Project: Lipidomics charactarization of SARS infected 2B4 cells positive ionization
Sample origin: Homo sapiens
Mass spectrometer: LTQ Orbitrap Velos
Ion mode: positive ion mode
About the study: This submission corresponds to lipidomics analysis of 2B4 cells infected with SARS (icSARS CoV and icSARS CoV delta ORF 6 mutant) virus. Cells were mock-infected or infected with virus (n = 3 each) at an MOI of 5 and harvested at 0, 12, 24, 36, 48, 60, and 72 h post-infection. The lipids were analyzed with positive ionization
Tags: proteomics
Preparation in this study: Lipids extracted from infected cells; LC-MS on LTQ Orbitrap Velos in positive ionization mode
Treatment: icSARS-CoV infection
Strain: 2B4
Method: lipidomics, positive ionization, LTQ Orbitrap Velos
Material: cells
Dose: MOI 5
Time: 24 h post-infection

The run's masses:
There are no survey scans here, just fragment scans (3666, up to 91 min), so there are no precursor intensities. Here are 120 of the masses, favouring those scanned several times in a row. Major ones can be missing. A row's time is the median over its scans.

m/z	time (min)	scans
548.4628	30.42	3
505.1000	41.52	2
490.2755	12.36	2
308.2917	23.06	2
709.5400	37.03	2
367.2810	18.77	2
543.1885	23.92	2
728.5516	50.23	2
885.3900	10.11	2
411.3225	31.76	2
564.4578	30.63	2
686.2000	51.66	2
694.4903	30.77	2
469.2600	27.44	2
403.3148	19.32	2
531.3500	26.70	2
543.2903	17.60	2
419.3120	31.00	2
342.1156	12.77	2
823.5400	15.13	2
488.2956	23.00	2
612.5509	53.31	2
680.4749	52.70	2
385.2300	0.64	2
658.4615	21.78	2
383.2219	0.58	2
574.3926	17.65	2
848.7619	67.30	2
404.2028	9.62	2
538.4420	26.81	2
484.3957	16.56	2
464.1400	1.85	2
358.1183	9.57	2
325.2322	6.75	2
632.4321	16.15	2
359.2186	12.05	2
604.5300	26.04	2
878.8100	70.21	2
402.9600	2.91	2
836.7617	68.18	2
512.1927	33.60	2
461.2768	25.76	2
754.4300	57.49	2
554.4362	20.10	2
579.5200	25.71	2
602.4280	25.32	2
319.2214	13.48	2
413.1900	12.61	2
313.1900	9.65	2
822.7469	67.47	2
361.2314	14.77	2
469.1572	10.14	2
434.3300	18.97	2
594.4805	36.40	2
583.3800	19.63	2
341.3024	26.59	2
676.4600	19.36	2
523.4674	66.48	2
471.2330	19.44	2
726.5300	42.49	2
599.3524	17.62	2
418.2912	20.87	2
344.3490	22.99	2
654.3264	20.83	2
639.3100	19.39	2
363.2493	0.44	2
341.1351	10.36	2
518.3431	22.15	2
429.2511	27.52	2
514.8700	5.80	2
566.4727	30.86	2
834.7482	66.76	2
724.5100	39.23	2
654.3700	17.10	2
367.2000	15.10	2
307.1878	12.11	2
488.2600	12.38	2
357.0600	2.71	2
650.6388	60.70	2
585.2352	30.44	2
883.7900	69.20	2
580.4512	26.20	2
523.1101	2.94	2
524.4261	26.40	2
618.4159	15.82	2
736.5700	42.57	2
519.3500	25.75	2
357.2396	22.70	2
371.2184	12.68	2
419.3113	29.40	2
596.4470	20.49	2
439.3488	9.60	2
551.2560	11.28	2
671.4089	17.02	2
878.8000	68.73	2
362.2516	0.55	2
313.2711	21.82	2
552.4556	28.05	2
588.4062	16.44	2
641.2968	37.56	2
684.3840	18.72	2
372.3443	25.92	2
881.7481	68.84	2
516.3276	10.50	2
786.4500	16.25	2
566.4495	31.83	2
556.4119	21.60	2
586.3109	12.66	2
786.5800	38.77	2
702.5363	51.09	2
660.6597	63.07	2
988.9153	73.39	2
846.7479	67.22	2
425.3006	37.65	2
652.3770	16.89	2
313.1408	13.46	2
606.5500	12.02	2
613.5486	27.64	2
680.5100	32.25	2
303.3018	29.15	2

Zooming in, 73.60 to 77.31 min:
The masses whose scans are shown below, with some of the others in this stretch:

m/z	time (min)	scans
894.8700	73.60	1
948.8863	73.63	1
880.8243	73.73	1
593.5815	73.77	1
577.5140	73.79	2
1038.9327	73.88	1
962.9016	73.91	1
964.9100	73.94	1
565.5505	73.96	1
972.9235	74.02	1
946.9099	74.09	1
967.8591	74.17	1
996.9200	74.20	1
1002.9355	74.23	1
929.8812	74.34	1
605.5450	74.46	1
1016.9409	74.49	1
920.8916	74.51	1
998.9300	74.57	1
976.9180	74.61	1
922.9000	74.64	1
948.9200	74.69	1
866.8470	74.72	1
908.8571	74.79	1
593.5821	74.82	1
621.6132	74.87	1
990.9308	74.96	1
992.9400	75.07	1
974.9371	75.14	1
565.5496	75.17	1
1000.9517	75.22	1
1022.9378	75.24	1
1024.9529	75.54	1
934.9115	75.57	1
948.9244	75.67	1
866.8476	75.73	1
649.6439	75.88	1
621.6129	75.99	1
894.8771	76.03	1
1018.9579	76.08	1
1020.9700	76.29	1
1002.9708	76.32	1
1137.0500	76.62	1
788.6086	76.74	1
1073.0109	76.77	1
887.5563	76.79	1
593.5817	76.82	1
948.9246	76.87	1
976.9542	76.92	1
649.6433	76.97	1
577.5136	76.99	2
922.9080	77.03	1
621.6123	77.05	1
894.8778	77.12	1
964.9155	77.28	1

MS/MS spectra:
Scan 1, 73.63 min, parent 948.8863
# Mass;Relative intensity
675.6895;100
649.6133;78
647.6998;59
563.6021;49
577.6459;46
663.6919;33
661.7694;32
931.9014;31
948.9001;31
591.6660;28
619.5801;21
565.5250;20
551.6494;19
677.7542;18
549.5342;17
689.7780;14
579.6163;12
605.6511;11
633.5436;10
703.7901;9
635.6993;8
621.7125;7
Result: Ion formula probably C60H118NO6+.

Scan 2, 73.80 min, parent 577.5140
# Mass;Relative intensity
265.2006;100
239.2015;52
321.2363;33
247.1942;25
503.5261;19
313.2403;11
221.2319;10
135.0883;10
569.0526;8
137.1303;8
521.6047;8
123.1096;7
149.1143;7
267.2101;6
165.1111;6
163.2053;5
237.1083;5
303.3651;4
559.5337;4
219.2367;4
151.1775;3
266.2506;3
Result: The ion is C37H69O4+. This scan alone may not settle the call.

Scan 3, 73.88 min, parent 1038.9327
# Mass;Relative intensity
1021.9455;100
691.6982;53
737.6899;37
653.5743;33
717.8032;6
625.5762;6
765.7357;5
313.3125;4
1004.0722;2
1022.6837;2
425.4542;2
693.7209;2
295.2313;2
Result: Ion formula probably C67H124NO6+.

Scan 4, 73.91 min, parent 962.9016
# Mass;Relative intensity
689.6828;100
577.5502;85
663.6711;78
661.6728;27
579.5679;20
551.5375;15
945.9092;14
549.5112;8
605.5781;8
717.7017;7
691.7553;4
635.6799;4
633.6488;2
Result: Ion formula probably C61H120NO6+.

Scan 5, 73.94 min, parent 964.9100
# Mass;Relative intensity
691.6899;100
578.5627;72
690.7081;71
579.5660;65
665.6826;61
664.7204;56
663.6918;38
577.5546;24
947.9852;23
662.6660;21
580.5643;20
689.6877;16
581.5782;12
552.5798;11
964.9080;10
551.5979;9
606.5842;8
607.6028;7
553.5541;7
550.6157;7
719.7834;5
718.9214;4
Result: Ion formula probably C61H120NO6+. The selected precursor is its M+2 isotope peak.

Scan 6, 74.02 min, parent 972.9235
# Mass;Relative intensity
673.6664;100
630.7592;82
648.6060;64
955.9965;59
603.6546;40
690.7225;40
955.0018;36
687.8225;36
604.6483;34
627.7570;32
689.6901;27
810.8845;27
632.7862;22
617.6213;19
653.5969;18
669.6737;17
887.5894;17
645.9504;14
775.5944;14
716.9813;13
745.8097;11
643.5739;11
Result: Ion formula probably C63H122NO5+.

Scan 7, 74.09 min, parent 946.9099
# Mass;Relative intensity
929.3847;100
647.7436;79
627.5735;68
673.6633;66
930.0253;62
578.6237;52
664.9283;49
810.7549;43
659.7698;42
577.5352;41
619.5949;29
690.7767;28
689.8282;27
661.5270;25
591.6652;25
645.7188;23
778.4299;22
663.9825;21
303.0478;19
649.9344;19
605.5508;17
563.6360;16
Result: Ion formula probably C61H120NO5+. This scan alone may not settle the call.

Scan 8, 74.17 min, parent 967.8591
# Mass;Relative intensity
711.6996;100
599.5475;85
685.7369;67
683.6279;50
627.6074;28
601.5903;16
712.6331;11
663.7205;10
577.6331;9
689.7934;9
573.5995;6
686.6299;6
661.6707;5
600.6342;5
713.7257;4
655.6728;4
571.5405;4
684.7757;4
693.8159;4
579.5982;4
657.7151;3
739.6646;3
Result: The ion is C61H116NaO6+. This scan alone may not settle the call.

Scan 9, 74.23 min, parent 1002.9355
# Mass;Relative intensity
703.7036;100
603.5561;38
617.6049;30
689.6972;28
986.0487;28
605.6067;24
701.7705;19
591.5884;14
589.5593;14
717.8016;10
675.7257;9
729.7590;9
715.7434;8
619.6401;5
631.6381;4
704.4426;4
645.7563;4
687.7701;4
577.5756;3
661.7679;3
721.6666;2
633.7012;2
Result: Ion formula probably C64H124NO6+.
Peak formulas, by exact mass: 603.5561: C39H73NO3+•

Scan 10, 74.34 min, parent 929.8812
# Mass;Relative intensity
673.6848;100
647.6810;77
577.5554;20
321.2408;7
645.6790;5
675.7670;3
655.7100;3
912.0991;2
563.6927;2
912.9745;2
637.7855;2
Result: Ion formula probably C61H117O5+. This scan alone may not settle the call.

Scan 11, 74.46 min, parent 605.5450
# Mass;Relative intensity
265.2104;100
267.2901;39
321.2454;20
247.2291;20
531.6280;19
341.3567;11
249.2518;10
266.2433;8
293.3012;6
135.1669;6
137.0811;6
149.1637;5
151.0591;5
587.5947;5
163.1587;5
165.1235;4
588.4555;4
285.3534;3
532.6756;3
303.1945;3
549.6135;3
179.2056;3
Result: Ion formula probably C39H73O4+.

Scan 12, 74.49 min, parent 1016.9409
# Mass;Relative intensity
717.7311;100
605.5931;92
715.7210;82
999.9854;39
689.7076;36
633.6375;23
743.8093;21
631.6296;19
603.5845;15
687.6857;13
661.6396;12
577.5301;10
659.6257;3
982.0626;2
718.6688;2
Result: Ion formula probably C65H124NO6+. The selected precursor is its M+2 isotope peak.

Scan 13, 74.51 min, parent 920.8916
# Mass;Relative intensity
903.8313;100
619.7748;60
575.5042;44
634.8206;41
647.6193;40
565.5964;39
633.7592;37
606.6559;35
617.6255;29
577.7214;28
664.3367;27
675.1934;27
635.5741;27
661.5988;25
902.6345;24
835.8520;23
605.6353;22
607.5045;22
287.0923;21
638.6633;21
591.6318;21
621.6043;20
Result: Ion formula probably C59H118NO5+.

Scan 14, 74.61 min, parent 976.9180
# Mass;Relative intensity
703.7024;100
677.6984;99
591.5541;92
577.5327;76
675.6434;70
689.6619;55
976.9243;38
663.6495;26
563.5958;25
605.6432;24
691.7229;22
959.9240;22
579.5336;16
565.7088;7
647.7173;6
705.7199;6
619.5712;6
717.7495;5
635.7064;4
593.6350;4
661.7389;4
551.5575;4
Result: Ion formula probably C62H122NO6+. Likely class: Glycerolipids.

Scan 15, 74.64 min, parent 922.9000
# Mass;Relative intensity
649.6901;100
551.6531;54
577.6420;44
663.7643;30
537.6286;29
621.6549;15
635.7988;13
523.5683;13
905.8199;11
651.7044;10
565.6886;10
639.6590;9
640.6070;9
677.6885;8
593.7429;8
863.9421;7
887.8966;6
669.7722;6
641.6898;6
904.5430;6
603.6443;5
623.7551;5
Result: Ion formula probably C59H118NO5+. The selected precursor is its M+2 isotope peak.

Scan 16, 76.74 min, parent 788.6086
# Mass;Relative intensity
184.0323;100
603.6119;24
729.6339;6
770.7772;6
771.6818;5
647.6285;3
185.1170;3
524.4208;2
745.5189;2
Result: Ion formula probably C44H87NO8P+. This scan alone may not settle the call.

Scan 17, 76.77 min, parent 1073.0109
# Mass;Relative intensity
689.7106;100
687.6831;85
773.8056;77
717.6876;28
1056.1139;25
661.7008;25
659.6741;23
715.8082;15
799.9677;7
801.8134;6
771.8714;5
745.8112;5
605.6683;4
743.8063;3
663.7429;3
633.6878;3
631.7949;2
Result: Ion formula probably C69H134NO6+. Likely class: Glycerolipids.
Peak formulas, by exact mass: 689.7106: C47H93O2+ | 745.8112: C52H105O+ | 773.8056: C53H105O2+

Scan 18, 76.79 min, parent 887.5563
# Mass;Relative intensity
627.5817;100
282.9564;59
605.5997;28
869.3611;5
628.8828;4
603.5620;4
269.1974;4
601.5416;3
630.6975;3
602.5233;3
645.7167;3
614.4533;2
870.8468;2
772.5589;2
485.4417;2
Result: A weak lead: PI 38:4, C47H83O13P, [M+H]+. This scan alone may not settle the call.
Peak formulas, by exact mass: 605.5997: C44H77+

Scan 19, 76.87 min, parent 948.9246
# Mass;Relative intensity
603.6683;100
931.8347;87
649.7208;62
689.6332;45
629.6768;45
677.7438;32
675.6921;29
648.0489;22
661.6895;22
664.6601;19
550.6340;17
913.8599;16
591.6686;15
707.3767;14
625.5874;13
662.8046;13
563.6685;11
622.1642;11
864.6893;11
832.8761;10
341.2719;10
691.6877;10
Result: Ion formula probably C61H122NO5+. This scan alone may not settle the call.

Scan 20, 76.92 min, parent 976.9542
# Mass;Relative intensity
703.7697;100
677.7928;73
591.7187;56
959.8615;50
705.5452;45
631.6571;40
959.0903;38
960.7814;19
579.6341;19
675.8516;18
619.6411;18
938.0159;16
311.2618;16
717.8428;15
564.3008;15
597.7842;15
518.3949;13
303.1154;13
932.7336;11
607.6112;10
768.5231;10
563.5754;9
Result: Ion formula probably C63H126NO5+.

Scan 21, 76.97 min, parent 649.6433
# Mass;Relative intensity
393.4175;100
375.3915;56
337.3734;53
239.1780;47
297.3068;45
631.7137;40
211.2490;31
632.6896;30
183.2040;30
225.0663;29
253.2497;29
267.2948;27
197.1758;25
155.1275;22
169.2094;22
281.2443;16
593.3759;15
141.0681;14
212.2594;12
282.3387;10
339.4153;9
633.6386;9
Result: Low-mass fragments fit 155.1275 C7H15N4+, 141.0681 C11H9+.

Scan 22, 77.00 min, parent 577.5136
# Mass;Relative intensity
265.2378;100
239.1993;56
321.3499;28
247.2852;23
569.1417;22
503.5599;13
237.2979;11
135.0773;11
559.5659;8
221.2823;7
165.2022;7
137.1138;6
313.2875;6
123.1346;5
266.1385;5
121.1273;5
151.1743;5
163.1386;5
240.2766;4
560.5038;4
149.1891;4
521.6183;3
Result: Ion formula probably C37H69O4+.

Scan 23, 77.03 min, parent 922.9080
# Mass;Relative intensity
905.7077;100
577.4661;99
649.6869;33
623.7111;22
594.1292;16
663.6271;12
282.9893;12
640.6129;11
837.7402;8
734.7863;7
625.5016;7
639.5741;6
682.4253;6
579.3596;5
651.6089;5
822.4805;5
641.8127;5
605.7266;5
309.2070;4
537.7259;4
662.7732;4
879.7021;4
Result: Ion formula probably C59H120NO5+. This scan alone may not settle the call. Much of the strong signal is not assigned to this ion.

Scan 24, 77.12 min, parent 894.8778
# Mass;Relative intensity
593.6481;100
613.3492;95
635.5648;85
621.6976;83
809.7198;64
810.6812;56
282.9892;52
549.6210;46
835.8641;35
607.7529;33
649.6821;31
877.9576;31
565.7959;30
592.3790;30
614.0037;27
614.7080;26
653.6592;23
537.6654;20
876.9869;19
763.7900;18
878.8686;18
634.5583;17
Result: Ion formula probably C57H116NO5+.

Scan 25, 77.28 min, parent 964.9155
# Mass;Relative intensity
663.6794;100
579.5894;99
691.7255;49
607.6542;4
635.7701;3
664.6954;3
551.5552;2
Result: The ion is C61H122NO6+. Likely class: Glycerolipids. This scan alone may not settle the call.
Peak formulas, by exact mass: 691.7255: C47H95O2+

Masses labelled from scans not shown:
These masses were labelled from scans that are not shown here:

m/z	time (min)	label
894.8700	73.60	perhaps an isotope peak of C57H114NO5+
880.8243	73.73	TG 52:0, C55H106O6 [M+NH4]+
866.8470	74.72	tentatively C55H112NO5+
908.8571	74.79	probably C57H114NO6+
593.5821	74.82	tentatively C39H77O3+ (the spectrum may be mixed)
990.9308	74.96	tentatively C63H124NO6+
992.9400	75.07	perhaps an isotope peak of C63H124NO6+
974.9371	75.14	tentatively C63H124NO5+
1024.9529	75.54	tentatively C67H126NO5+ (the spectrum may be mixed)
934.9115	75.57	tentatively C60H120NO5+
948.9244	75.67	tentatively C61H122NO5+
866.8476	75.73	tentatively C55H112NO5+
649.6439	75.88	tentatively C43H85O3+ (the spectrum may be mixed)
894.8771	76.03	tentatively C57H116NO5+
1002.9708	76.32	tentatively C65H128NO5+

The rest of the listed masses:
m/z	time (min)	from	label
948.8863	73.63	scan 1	tentatively C60H118NO6+
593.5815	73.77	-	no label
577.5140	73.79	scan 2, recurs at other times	probably C37H69O4+ (perhaps background, or a peak's tail)
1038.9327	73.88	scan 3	tentatively C67H124NO6+
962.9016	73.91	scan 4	tentatively C61H120NO6+
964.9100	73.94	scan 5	perhaps an isotope peak of C61H120NO6+
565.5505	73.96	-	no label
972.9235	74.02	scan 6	tentatively C63H122NO5+
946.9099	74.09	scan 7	tentatively C61H120NO5+
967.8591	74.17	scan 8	probably C61H116NaO6+
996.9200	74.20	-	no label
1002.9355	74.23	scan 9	tentatively C64H124NO6+
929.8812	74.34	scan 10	tentatively C61H117O5+
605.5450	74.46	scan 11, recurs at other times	tentatively C39H73O4+ (perhaps background, or a peak's tail)
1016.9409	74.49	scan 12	perhaps an isotope peak of C65H124NO6+
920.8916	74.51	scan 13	tentatively C59H118NO5+
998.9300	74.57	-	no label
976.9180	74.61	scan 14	tentatively C62H122NO6+
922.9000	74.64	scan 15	perhaps an isotope peak of C59H118NO5+
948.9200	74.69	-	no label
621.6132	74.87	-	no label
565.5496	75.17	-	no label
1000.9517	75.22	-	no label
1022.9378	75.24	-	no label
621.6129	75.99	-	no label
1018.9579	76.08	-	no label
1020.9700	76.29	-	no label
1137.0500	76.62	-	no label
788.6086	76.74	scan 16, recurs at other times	tentatively C44H87NO8P+ (perhaps background, or a peak's tail)
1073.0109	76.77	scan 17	tentatively C69H134NO6+
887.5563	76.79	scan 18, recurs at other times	tentatively PI 38:4, C47H83O13P [M+H]+ (perhaps background, or a peak's tail)
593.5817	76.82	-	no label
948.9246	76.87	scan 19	tentatively C61H122NO5+
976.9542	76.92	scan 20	tentatively C63H126NO5+
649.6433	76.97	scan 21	no label
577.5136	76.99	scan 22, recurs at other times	tentatively C37H69O4+ (perhaps background, or a peak's tail)
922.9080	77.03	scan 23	tentatively C59H120NO5+ (the spectrum may be mixed)
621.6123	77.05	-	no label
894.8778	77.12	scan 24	tentatively C57H116NO5+
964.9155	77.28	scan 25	probably C61H122NO6+